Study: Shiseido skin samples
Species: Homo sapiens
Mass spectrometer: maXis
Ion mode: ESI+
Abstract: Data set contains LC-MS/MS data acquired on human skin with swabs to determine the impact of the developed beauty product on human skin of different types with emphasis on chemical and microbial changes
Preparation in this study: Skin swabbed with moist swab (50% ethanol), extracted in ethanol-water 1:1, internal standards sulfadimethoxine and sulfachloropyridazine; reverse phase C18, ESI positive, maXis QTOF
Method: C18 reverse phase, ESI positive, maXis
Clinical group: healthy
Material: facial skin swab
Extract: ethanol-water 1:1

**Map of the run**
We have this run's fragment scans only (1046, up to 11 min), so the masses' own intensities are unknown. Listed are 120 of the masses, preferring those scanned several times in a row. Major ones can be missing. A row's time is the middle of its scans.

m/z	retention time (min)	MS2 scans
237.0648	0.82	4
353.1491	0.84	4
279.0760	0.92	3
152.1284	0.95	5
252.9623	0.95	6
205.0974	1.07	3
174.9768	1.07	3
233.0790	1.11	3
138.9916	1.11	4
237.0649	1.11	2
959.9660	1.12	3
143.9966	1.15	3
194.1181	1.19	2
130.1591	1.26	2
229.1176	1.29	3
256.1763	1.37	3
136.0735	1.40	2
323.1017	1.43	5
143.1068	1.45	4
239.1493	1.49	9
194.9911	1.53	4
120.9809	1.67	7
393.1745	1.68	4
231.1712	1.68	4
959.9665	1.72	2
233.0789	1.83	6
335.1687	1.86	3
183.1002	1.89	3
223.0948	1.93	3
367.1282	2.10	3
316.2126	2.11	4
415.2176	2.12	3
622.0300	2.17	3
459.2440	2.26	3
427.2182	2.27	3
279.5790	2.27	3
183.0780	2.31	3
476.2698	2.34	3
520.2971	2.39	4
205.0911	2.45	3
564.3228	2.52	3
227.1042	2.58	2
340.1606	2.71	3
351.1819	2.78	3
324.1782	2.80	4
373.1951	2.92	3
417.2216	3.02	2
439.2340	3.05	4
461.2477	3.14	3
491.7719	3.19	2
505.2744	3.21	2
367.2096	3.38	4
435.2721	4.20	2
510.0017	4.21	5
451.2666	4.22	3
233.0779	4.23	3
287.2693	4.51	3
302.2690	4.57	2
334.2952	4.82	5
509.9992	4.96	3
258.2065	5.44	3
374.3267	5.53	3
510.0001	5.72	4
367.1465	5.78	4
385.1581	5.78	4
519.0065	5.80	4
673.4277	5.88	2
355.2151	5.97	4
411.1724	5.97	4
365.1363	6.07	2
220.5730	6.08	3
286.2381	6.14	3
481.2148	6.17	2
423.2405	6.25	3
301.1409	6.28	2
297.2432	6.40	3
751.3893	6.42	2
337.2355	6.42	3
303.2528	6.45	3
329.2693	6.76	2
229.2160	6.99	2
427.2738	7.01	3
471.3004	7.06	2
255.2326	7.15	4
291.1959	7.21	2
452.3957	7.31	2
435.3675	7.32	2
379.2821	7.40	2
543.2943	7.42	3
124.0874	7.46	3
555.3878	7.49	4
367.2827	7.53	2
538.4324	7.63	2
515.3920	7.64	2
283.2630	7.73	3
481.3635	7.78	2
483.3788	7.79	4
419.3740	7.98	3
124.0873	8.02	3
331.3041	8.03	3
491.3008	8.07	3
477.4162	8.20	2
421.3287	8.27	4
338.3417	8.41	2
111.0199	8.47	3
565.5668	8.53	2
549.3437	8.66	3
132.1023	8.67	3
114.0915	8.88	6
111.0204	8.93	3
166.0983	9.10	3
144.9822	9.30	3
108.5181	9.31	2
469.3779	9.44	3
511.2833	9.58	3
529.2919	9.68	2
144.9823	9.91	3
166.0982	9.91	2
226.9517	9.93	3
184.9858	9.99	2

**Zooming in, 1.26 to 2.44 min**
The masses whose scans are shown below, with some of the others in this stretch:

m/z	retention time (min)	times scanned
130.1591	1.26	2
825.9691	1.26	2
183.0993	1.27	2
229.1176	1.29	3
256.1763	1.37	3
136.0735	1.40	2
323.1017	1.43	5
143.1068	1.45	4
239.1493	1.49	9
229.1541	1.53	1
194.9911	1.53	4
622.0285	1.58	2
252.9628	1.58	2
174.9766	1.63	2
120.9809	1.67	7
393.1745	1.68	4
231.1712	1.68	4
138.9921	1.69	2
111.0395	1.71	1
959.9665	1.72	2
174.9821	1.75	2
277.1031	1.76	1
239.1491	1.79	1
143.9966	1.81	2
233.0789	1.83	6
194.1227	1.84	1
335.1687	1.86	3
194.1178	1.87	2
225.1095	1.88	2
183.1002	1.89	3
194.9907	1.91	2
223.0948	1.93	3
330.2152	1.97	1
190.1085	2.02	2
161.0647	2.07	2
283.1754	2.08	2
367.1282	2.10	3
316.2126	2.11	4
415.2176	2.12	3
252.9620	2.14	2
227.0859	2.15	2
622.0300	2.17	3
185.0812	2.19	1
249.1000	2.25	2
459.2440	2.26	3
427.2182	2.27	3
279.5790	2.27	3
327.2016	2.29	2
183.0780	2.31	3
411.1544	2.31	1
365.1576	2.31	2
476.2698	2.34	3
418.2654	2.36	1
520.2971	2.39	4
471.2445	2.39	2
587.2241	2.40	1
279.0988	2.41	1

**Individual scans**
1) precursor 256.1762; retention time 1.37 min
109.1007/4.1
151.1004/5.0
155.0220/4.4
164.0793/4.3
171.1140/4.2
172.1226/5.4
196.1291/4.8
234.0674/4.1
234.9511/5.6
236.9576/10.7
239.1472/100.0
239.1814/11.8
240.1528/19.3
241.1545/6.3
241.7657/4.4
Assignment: [M+NH4]+ of C10H22O6, probably pentaethylene glycol, OCCOCCOCCOCCOCCO. This scan alone may not settle the call. (p = 0.82).
Assigned peaks: m/z 239.1472 C10H23O6+ (NH3 lost); m/z 109.1007 C8H13+
Ranked candidates for C10H22O6 [M+NH4]+: pentaethylene glycol, OCCOCCOCCOCCOCCO (0.82); not listed (0.18)

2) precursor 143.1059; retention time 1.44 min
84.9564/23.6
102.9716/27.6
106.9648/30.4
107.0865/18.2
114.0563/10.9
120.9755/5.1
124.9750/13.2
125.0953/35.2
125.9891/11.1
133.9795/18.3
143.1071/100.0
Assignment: The ion is C8H15O2+. This scan alone may not settle the call.

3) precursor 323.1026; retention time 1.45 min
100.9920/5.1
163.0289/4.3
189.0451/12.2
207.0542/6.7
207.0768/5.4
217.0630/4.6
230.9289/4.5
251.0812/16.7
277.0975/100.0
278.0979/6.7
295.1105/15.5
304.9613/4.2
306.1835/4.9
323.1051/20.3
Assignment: Best ion formula, uncertain: C18H15N2O4+. This scan alone may not settle the call. (p = 0.73).
Assigned peaks: m/z 323.1051 C18H15N2O4+ (precursor); m/z 295.1105 C17H15N2O3+ (CO lost); m/z 277.0975 C17H13N2O2+ (CH2O2 lost); m/z 251.0812 C15H11N2O2+ (C3H4O2 lost); m/z 207.0768 C10H11N2O3+; m/z 207.0542 C13H7N2O+

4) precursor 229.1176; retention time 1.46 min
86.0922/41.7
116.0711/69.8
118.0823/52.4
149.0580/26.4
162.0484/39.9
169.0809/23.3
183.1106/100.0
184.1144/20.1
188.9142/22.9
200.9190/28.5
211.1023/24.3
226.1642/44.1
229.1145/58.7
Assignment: Neutral losses: CH2O2 to 183.1106. Small ions: 116.0711 C5H10NO2+.

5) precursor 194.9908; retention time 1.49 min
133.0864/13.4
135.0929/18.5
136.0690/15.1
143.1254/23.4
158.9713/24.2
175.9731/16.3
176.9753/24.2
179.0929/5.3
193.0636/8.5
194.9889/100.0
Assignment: The ion is C6H4NaO6+. This scan alone may not settle the call.

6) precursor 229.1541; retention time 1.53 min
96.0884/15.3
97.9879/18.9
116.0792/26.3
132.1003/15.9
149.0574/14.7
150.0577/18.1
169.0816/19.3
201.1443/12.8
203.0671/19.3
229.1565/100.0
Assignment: Best ion formula, uncertain: C11H21N2O3+. This scan alone may not settle the call.

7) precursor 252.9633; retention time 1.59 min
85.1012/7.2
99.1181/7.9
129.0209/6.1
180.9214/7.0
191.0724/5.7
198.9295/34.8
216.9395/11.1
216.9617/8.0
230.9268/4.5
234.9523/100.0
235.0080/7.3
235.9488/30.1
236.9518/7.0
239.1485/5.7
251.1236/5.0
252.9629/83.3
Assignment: Reads as inorganic or metal-containing ion. (p = 0.80)

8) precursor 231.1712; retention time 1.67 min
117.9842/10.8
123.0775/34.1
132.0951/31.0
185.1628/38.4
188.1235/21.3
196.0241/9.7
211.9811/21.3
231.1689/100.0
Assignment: Likely formula C11H22N2O3 ([M+H]+, ion C11H23N2O3+). This scan alone may not settle the call. (p = 0.73).
Assigned peaks: m/z 231.1689 C11H23N2O3+ (precursor); m/z 185.1628 C10H21N2O+ (CH2O2 lost); m/z 123.0775 C3H11N2O3+
Ranked candidates for C11H22N2O3 [M+H]+: 2-(5-aminopentanoylamino)-4-methylpentanoic acid, CC(C)CC(NC(=O)CCCCN)C(=O)O (0.25); Valylleucine, CC(C)CC(NC(=O)C(N)C(C)C)C(=O)O (0.04); not listed (0.71)

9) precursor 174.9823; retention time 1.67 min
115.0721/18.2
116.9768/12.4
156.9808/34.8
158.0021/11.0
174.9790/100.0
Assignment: Reads as inorganic or metal-containing ion. This scan alone may not settle the call. (p = 0.73)

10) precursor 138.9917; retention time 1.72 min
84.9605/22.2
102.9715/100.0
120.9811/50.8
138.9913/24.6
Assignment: Probably not a sample metabolite as such: calcium adduct ion, CaCH7O5+. (p = 0.79)

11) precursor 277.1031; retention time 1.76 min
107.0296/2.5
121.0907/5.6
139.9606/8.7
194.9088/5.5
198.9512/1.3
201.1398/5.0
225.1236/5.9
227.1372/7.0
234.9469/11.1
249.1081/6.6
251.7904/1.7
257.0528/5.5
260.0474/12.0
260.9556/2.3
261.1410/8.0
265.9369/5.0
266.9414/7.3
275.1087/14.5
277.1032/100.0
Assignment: Best ion formula, uncertain: C10H22KO6+. This ion alone may not settle the call.

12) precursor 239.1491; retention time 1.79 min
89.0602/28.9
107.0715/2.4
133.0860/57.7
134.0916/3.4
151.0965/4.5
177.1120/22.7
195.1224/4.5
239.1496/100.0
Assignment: [M+H]+ of C10H22O6: pentaethylene glycol, OCCOCCOCCOCCOCCO. (p = 0.93). Class: Organooxygen compounds.
Assigned peaks: m/z 239.1496 C10H23O6+ (precursor); m/z 195.1224 C8H19O5+ (C2H4O lost); m/z 177.1120 C8H17O4+ (piece *CCOCCOCCOCCO); m/z 151.0965 C6H15O4+ (piece *OCCOCCOCCO); m/z 133.0860 C6H13O3+ (piece *CCOCCOCCO); m/z 107.0715 C4H11O3+ (piece *OCCOCCO); m/z 89.0602 C4H9O2+ (piece *CCOCCO)
Ranked candidates for C10H22O6 [M+H]+: pentaethylene glycol, OCCOCCOCCOCCOCCO (0.93); not listed (0.07)

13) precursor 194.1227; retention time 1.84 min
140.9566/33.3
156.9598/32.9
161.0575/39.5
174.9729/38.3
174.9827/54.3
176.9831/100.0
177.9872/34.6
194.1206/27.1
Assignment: Reads as inorganic or metal-containing ion. This scan alone may not settle the call. (p = 0.71)

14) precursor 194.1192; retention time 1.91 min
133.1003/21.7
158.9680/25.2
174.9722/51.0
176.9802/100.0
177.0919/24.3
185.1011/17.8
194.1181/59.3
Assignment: Reads as inorganic or metal-containing ion. (p = 0.80)

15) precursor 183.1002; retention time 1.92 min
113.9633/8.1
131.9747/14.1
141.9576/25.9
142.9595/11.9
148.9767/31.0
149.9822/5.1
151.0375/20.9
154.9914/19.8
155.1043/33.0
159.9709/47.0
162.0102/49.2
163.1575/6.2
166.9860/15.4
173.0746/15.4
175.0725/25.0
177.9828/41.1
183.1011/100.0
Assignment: Best ion formula, uncertain: C10H15O3+. This scan alone may not settle the call. Some main peaks are unassigned, so the spectrum may be mixed.

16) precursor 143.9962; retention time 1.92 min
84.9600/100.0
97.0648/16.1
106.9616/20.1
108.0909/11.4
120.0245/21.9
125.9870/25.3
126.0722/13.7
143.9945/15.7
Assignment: Reads as inorganic or metal-containing ion. (p = 0.80)

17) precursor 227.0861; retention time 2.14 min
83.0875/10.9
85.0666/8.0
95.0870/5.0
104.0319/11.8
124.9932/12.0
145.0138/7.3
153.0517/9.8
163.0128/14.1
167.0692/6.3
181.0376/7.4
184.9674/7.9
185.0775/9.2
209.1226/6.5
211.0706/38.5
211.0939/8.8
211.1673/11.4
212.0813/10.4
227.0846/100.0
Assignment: Small ions: 95.0870 C7H11+, 85.0666 C5H9O+.

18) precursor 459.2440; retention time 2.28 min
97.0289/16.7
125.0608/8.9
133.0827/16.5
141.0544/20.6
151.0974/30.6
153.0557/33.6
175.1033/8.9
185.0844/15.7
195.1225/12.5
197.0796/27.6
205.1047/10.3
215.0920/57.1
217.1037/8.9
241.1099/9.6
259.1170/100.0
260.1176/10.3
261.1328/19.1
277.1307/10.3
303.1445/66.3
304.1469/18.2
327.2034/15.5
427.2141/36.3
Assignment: Best ion formula, uncertain: C20H35N4O8+. The call may need more than this one scan. (p = 0.53).
Assigned peaks: m/z 427.2141 C19H31N4O7+ (CH4O lost); m/z 327.2034 C15H27N4O4+; m/z 303.1445 C14H23O7+; m/z 261.1328 C12H21O6+; m/z 259.1170 C12H19O6+; m/z 217.1037 C17H13+; m/z 153.0557 C8H9O3+; m/z 141.0544 C7H9O3+; m/z 125.0608 C7H9O2+; m/z 97.0289 C5H5O2+

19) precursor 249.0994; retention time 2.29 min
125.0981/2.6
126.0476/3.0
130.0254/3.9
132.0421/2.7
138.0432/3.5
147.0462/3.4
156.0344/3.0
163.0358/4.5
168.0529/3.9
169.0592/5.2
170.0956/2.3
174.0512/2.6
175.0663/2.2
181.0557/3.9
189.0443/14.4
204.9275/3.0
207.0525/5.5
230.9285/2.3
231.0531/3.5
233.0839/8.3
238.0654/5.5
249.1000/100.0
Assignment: Neutral losses: C3H6 to 207.0525. Small ions: 125.0981 C8H13O+.

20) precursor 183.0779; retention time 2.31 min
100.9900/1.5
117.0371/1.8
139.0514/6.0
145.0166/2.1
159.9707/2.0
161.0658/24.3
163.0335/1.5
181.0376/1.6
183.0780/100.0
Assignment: Reads as inorganic or metal-containing ion. This scan alone may not settle the call. (p = 0.75)

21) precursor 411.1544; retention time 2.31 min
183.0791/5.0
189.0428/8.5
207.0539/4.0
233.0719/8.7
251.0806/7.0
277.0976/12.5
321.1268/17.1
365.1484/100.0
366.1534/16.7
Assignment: Neutral losses: CH2O2 to 365.1484. Ranked ion formulas (unconfirmed): C22H23N2O6+ 0.64. If right, neutral C22H22N2O6, [M+H]+. Assuming C22H23N2O6+: peaks explained: 365.1484 C21H21N2O4+, 321.1268 C19H17N2O3+, 277.0976 C17H13N2O2+, 251.0806 C15H11N2O2+, 233.0719 C15H9N2O+, 207.0539 C13H7N2O+, 183.0791 C13H11O+.

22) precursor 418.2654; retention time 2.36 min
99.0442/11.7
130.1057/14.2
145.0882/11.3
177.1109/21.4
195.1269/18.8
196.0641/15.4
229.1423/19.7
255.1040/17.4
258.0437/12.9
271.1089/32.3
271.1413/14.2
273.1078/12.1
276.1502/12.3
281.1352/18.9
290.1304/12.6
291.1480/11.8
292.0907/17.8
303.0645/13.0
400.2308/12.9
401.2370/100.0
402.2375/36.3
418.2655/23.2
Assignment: Best ion formula, uncertain: C17H40NO10+. (p = 0.90). Class: Glycerolipids. This scan alone may not settle the call.
Assigned peaks: m/z 418.2655 C17H40NO10+ (precursor); m/z 401.2370 C17H37O10+ (NH3 lost); m/z 271.1413 C10H23O8+; m/z 229.1423 C12H21O4+; m/z 177.1109 C8H17O4+; m/z 99.0442 C5H7O2+

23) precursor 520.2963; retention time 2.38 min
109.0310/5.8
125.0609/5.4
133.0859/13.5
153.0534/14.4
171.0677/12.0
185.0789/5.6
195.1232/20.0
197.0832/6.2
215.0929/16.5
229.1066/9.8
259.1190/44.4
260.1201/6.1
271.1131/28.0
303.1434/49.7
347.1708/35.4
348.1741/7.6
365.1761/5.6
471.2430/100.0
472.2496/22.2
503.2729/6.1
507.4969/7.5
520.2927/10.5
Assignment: Unknown.

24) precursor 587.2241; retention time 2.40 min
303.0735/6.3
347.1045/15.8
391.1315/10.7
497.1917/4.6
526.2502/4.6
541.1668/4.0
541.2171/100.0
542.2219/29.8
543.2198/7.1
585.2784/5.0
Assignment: Neutral losses: CH2O2 to 541.2171. Ranked ion formulas (unconfirmed): C29H35N2O11+ 0.25.

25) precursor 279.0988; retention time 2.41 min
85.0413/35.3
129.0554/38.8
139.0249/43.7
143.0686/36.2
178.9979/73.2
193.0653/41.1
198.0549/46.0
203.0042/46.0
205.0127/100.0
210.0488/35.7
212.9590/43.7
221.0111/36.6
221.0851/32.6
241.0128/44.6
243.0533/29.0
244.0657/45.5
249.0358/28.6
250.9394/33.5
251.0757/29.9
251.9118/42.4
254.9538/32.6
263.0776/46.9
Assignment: Small ions: 85.0413 C3H5N2O+. Ranked ion formulas (unconfirmed): C13H15N2O5+ 0.20.

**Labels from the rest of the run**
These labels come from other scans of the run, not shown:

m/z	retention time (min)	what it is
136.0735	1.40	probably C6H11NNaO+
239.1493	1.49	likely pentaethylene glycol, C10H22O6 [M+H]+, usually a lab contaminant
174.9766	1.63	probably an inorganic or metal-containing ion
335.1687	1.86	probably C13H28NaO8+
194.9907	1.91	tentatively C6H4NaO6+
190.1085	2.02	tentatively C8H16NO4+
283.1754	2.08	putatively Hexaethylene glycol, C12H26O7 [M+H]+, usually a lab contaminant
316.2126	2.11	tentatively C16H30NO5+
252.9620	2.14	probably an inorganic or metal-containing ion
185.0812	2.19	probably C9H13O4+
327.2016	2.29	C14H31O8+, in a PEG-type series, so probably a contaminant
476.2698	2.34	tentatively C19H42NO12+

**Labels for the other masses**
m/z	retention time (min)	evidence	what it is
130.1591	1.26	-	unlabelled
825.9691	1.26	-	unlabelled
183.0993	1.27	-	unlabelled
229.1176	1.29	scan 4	unlabelled
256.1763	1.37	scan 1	likely pentaethylene glycol, C10H22O6 [M+NH4]+, usually a lab contaminant
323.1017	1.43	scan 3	tentatively C18H15N2O4+
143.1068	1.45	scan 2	probably C8H15O2+
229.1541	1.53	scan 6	tentatively C11H21N2O3+
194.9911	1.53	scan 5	probably C6H4NaO6+
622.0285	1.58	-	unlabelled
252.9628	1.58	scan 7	probably an inorganic or metal-containing ion
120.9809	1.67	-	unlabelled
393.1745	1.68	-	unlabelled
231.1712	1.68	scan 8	probably C11H22N2O3 [M+H]+
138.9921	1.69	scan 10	probably a calcium adduct ion
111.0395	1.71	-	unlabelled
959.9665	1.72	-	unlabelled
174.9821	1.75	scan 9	probably an inorganic or metal-containing ion
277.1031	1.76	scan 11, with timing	probably [M+K]+ of the molecule that gives 239.1491 (pentaethylene glycol), usually a lab contaminant
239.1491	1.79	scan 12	pentaethylene glycol, C10H22O6 [M+H]+, usually a lab contaminant
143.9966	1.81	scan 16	probably an inorganic or metal-containing ion
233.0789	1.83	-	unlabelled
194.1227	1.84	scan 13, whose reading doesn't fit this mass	unlabelled
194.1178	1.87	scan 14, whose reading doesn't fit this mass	unlabelled
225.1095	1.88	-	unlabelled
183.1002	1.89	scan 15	tentatively C10H15O3+ (the spectrum may be mixed)
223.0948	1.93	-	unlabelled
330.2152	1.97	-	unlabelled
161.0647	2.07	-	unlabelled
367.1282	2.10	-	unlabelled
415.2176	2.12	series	likely a PEG-type polymer or detergent, in a series 44.026 Da apart in neutral mass
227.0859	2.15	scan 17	unlabelled
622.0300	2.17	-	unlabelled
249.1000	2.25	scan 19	unlabelled
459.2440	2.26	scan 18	tentatively C20H35N4O8+
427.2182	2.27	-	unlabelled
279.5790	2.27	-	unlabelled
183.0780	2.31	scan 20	probably an inorganic or metal-containing ion
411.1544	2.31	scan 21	unlabelled
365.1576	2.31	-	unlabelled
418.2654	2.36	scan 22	tentatively C17H40NO10+
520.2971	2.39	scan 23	unlabelled
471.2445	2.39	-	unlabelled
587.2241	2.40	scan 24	unlabelled
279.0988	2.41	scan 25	unlabelled

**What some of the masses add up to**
- At 1.79 min, 2 masses probably come from one molecule, pentaethylene glycol (C10H22O6), usually a lab contaminant: 239.1491 [M+H]+ and 277.1031 [M+K]+.